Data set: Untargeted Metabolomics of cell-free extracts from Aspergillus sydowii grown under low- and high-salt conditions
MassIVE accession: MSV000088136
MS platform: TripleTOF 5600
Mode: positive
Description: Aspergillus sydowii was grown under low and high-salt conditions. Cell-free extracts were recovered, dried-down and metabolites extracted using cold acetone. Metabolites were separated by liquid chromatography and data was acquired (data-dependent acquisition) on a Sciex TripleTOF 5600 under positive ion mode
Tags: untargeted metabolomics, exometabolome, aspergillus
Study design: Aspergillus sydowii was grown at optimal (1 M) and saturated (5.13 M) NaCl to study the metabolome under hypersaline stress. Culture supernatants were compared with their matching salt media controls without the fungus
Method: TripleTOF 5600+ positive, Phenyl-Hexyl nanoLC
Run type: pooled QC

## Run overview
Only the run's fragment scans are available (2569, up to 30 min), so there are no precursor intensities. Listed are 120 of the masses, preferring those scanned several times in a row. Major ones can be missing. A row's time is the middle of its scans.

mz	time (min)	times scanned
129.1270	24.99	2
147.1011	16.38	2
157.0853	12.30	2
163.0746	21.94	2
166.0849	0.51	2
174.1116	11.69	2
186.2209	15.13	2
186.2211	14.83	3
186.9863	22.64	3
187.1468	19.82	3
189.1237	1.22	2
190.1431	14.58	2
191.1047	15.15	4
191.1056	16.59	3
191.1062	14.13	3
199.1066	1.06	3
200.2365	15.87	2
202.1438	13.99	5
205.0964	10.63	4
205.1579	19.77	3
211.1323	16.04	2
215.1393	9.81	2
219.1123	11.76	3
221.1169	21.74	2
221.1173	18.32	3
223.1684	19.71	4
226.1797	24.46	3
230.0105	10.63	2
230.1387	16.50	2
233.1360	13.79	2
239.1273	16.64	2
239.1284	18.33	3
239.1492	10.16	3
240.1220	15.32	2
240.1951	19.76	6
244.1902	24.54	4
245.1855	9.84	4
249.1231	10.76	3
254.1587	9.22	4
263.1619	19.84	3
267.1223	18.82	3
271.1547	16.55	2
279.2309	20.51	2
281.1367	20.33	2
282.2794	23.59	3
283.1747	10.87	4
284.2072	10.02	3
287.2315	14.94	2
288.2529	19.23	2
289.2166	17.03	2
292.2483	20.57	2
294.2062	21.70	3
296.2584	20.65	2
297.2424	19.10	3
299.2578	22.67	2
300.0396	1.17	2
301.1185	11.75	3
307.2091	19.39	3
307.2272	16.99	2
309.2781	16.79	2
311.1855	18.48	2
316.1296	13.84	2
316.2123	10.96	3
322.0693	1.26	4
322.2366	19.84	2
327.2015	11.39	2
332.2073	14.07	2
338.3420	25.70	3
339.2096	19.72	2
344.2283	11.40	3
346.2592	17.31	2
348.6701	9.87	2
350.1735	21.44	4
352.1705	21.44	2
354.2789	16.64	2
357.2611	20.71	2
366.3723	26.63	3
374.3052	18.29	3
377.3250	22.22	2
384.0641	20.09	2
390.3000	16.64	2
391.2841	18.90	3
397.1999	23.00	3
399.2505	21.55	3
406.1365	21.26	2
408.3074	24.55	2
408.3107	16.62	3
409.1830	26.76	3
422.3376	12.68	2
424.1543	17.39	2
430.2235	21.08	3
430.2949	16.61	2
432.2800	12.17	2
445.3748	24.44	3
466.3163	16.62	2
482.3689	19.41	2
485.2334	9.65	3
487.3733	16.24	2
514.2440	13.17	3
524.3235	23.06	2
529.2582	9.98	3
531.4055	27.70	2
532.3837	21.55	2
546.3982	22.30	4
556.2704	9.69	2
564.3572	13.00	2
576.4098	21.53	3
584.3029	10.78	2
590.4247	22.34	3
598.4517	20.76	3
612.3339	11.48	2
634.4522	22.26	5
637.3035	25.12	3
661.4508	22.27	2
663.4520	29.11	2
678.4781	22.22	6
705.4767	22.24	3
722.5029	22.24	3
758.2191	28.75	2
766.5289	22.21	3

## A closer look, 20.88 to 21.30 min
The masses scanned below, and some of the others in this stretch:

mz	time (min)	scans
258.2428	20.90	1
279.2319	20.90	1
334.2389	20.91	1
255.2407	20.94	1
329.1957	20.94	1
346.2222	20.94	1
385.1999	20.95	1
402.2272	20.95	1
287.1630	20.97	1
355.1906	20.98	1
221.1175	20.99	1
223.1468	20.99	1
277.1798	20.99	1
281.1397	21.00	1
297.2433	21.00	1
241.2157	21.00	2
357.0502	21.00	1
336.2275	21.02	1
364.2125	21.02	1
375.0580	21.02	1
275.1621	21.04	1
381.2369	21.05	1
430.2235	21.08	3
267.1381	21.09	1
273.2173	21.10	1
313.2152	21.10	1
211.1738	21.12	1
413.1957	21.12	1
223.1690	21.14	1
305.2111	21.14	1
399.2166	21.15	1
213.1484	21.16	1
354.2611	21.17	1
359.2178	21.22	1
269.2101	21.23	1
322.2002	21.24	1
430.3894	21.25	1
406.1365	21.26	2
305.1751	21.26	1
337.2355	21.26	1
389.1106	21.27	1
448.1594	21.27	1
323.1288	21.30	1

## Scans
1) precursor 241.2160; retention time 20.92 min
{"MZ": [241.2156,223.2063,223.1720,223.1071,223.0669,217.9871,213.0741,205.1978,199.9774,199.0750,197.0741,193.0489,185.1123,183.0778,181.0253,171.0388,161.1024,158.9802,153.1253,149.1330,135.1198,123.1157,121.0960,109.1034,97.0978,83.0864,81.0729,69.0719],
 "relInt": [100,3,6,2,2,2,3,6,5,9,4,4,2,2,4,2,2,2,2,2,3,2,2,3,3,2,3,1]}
Ion formula probably C15H29O2+.

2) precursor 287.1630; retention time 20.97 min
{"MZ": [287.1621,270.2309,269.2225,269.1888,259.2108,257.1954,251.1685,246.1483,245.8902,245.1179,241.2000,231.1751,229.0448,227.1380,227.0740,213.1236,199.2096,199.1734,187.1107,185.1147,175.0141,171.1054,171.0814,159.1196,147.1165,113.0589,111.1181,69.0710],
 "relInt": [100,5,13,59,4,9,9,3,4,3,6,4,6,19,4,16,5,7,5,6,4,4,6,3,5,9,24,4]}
Ion formula probably C16H24NaO3+. Another ion of the same compound would help confirm this.

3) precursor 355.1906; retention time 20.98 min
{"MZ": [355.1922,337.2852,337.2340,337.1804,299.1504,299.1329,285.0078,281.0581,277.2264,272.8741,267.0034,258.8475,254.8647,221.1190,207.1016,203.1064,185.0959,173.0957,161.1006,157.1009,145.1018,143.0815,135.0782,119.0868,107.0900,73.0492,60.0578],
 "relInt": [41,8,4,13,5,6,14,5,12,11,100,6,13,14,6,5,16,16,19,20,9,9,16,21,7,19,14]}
Ion formula probably C22H27O4+.

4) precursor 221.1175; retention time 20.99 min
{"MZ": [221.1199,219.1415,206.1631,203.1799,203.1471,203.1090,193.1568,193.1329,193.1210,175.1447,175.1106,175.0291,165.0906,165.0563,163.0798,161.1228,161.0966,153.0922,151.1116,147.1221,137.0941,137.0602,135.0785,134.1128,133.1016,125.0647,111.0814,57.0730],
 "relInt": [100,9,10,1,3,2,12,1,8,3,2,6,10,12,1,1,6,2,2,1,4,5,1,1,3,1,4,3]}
Ion formula probably C13H17O3+.
Fragment ions:
  m/z 221.1199 C13H17O3+ (precursor)
  m/z 203.1090 C13H15O2+ (H2O lost)
  m/z 193.1210 C12H17O2+ (CO lost)
  m/z 175.1106 C12H15O+ (CH2O2 lost)
  m/z 165.0906 C10H13O2+ (C3H4O lost)
  m/z 165.0563 C9H9O3+ (C4H8 lost)
  m/z 161.0966 C11H13O+ (C2H4O2 lost)
  m/z 153.0922 C9H13O2+ (C4H4O lost)
  m/z 151.1116 C10H15O+ (C3H2O2 lost)
  m/z 137.0602 C8H9O2+ (C5H8O lost)
  m/z 133.1016 C10H13+ (C3H4O3 lost)
  m/z 111.0814 C7H11O+

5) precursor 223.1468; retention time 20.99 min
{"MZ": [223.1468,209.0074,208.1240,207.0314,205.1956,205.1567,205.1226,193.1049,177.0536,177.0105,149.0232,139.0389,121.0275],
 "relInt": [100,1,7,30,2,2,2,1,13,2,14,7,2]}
Likely siloxane background ion.

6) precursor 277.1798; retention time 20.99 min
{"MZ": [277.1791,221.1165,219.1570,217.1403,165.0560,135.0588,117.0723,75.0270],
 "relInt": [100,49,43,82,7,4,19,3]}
Ion formula probably C17H25O3+. Another ion of the same compound would help confirm this.

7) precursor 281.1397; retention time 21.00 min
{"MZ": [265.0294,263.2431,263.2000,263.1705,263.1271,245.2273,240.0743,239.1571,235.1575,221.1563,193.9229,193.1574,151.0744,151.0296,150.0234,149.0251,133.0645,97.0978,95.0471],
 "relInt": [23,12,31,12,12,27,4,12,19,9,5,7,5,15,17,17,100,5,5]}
Ion formula probably C15H21O5+. A better scan would help confirm this.

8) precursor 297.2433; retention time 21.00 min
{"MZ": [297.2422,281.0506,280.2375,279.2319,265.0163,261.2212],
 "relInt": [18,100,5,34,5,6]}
Ion formula probably C18H33O3+. Another ion of the same compound would help confirm this. Much of the strong signal is not assigned to this ion.

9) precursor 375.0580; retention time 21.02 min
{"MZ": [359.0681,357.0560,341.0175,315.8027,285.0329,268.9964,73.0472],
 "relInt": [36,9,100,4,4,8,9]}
Likely siloxane background ion.

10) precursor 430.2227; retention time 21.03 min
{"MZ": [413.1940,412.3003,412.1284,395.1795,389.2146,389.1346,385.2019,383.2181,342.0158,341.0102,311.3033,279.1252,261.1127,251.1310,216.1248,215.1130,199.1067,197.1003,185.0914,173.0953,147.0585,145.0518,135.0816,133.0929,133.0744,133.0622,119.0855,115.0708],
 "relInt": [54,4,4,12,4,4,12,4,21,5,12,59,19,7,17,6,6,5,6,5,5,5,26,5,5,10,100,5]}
Ion formula probably C24H32NO6+.
Fragment ions:
  m/z 413.1940 C24H29O6+ (NH3 lost)
  m/z 385.2019 C23H29O5+ (CH3NO lost)
  m/z 279.1252 C15H19O5+
  m/z 261.1127 C15H17O4+
  m/z 216.1248 C10H18NO4+
  m/z 173.0953 C12H13O+
  m/z 135.0816 C9H11O+
  m/z 119.0855 C9H11+

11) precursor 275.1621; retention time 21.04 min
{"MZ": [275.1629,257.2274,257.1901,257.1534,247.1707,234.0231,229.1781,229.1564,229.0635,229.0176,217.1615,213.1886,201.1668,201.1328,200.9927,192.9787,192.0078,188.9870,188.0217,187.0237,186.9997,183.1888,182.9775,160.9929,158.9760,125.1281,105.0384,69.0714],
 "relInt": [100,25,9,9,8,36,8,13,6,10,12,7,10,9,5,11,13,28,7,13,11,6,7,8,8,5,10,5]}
Losses from the precursor: H2O to 257.1534, CH2O2 to 229.1564. Small ions: 69.0714 C5H9+. No confident formula. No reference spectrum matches.

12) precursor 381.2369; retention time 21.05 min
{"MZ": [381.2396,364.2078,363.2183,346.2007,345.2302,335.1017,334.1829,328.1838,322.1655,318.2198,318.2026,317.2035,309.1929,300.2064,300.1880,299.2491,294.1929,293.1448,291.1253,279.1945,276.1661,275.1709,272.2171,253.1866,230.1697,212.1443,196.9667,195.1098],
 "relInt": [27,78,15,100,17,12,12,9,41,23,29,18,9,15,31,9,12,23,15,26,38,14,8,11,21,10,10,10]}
Ion formula probably C20H33N2O5+. A better scan would help confirm this.

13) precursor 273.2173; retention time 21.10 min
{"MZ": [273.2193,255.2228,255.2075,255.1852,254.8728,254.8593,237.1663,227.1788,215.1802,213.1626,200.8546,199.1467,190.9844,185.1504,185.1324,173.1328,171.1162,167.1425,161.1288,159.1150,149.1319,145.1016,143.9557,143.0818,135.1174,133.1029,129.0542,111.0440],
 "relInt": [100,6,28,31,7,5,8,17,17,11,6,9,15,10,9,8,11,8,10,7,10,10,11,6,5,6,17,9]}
Losses from the precursor: H2O to 255.2075. Small ions: 135.1174 C10H15+. No confident formula. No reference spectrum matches.

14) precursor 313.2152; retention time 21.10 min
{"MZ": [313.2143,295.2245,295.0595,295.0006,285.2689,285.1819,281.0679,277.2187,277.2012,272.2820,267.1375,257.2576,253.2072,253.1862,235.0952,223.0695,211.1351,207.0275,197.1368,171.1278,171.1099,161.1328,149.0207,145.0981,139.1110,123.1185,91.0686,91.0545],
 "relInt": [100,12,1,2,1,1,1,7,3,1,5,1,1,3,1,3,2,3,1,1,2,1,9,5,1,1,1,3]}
Ion formula probably C21H29O2+. A better scan would help confirm this.

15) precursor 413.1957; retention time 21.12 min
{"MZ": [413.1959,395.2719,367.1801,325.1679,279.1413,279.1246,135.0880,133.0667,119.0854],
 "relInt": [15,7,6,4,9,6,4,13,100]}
Likely formula C24H28O6 ([M+H]+, ion C24H29O6+).
Fragment ions:
  m/z 413.1959 C24H29O6+ (precursor)
  m/z 325.1679 C17H25O6+ (C7H4 lost)
  m/z 279.1413 C19H19O2+
  m/z 279.1246 C15H19O5+
  m/z 133.0667 C9H9O+
  m/z 119.0854 C9H11+

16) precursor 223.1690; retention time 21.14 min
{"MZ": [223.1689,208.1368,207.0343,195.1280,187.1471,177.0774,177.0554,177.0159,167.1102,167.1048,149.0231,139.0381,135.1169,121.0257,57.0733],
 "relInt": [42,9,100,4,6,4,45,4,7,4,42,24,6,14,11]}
Likely siloxane background ion. A better scan would help confirm this.

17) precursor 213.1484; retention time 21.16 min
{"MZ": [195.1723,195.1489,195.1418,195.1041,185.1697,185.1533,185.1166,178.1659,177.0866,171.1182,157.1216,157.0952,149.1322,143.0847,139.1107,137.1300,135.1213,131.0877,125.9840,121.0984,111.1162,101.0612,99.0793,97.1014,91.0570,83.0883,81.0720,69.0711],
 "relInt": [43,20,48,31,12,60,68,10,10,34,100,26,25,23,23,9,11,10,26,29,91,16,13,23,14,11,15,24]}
Losses from the precursor: CO to 185.1533, C2H4 to 185.1166, CH2O2 + H2O to 149.1322. Small ions: 111.1162 C8H15+, 101.0612 C5H9O2+, 97.1014 C7H13+, 69.0711 C5H9+. Ranked ion formulas (unconfirmed): C12H21O3+, score 0.42. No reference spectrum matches.

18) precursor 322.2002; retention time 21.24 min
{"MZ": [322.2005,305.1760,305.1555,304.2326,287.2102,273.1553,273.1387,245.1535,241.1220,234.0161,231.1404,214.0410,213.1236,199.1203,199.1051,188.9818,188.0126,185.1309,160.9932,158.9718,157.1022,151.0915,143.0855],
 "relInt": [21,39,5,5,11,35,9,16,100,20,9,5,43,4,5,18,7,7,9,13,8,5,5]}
Ion formula probably C18H28NO4+. A better scan would help confirm this.
Fragment ions:
  m/z 322.2005 C18H28NO4+ (precursor)
  m/z 305.1760 C18H25O4+ (NH3 lost)
  m/z 245.1535 C16H21O2+ (C2H7NO2 lost)
  m/z 241.1220 C16H17O2+
  m/z 231.1404 C15H19O2+ (C3H9NO2 lost)
  m/z 157.1022 C12H13+
  m/z 143.0855 C11H11+

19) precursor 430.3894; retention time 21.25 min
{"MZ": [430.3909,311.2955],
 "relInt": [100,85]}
Ion formula probably C25H52NO4+.
Fragment ions:
  m/z 430.3909 C25H52NO4+ (precursor)
  m/z 311.2955 C20H39O2+

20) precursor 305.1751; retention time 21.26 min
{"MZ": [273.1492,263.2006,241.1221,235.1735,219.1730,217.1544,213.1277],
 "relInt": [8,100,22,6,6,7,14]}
Ion formula probably C18H25O4+. A better scan would help confirm this.

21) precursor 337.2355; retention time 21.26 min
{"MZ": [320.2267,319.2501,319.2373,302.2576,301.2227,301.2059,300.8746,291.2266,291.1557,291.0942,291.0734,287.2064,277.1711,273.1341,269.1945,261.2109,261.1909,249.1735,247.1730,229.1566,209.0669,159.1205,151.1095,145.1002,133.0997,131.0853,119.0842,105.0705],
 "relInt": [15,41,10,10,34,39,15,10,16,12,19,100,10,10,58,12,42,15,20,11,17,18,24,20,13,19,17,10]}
Ion formula probably C20H33O4+. Much of the strong signal is not assigned to this ion.

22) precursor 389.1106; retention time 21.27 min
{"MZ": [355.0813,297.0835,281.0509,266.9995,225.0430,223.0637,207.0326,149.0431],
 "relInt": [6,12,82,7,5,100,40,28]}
Likely siloxane background ion.

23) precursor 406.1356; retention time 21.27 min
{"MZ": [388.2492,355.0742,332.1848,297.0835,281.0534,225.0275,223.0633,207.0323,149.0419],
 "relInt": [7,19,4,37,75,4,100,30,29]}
Likely siloxane background ion.

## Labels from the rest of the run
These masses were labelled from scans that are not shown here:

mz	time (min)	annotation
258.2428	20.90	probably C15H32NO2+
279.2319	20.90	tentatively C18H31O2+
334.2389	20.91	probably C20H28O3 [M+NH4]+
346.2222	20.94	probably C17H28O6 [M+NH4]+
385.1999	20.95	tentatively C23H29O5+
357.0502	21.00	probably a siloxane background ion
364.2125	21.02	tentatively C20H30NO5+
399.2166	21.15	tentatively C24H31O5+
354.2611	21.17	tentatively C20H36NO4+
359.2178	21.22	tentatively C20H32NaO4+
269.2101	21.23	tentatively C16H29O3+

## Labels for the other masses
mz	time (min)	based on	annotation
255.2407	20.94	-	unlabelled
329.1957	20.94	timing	probably [M+H]+ of the molecule that gives 346.2222 (C17H28O6)
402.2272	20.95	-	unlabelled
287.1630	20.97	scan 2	tentatively C16H24NaO3+
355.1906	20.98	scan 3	tentatively C22H27O4+
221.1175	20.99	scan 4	tentatively C13H17O3+
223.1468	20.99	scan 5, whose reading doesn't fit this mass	unlabelled
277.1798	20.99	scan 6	tentatively C17H25O3+
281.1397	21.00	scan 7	tentatively C15H21O5+
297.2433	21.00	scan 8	tentatively C18H33O3+ (the spectrum may be mixed)
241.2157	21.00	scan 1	tentatively C15H29O2+
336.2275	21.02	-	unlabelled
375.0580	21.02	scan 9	probably a siloxane background ion
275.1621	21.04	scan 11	unlabelled
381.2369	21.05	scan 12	tentatively C20H33N2O5+
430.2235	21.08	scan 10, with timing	probably [M+NH4]+ of the molecule that gives 413.1957 (C24H28O6)
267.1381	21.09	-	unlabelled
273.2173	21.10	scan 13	unlabelled
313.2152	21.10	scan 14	tentatively C21H29O2+
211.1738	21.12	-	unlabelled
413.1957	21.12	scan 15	probably C24H28O6 [M+H]+
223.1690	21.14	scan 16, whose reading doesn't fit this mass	unlabelled
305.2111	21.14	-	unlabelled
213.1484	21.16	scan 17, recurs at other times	unlabelled (perhaps background, or a peak's tail)
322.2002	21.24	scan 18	tentatively C18H28NO4+
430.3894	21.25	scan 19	tentatively C25H52NO4+
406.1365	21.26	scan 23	probably a siloxane background ion
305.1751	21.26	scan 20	tentatively C18H25O4+
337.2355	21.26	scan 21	tentatively C20H33O4+ (the spectrum may be mixed)
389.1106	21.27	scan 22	probably a siloxane background ion
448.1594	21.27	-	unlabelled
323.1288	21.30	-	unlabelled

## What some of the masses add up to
- At 20.94 min, 2 masses probably come from one molecule, C17H28O6: 346.2222 [M+NH4]+ and 329.1957 [M+H]+.
- At 21.12 min, 2 masses probably come from one molecule, C24H28O6: 413.1957 [M+H]+ and 430.2235 [M+NH4]+.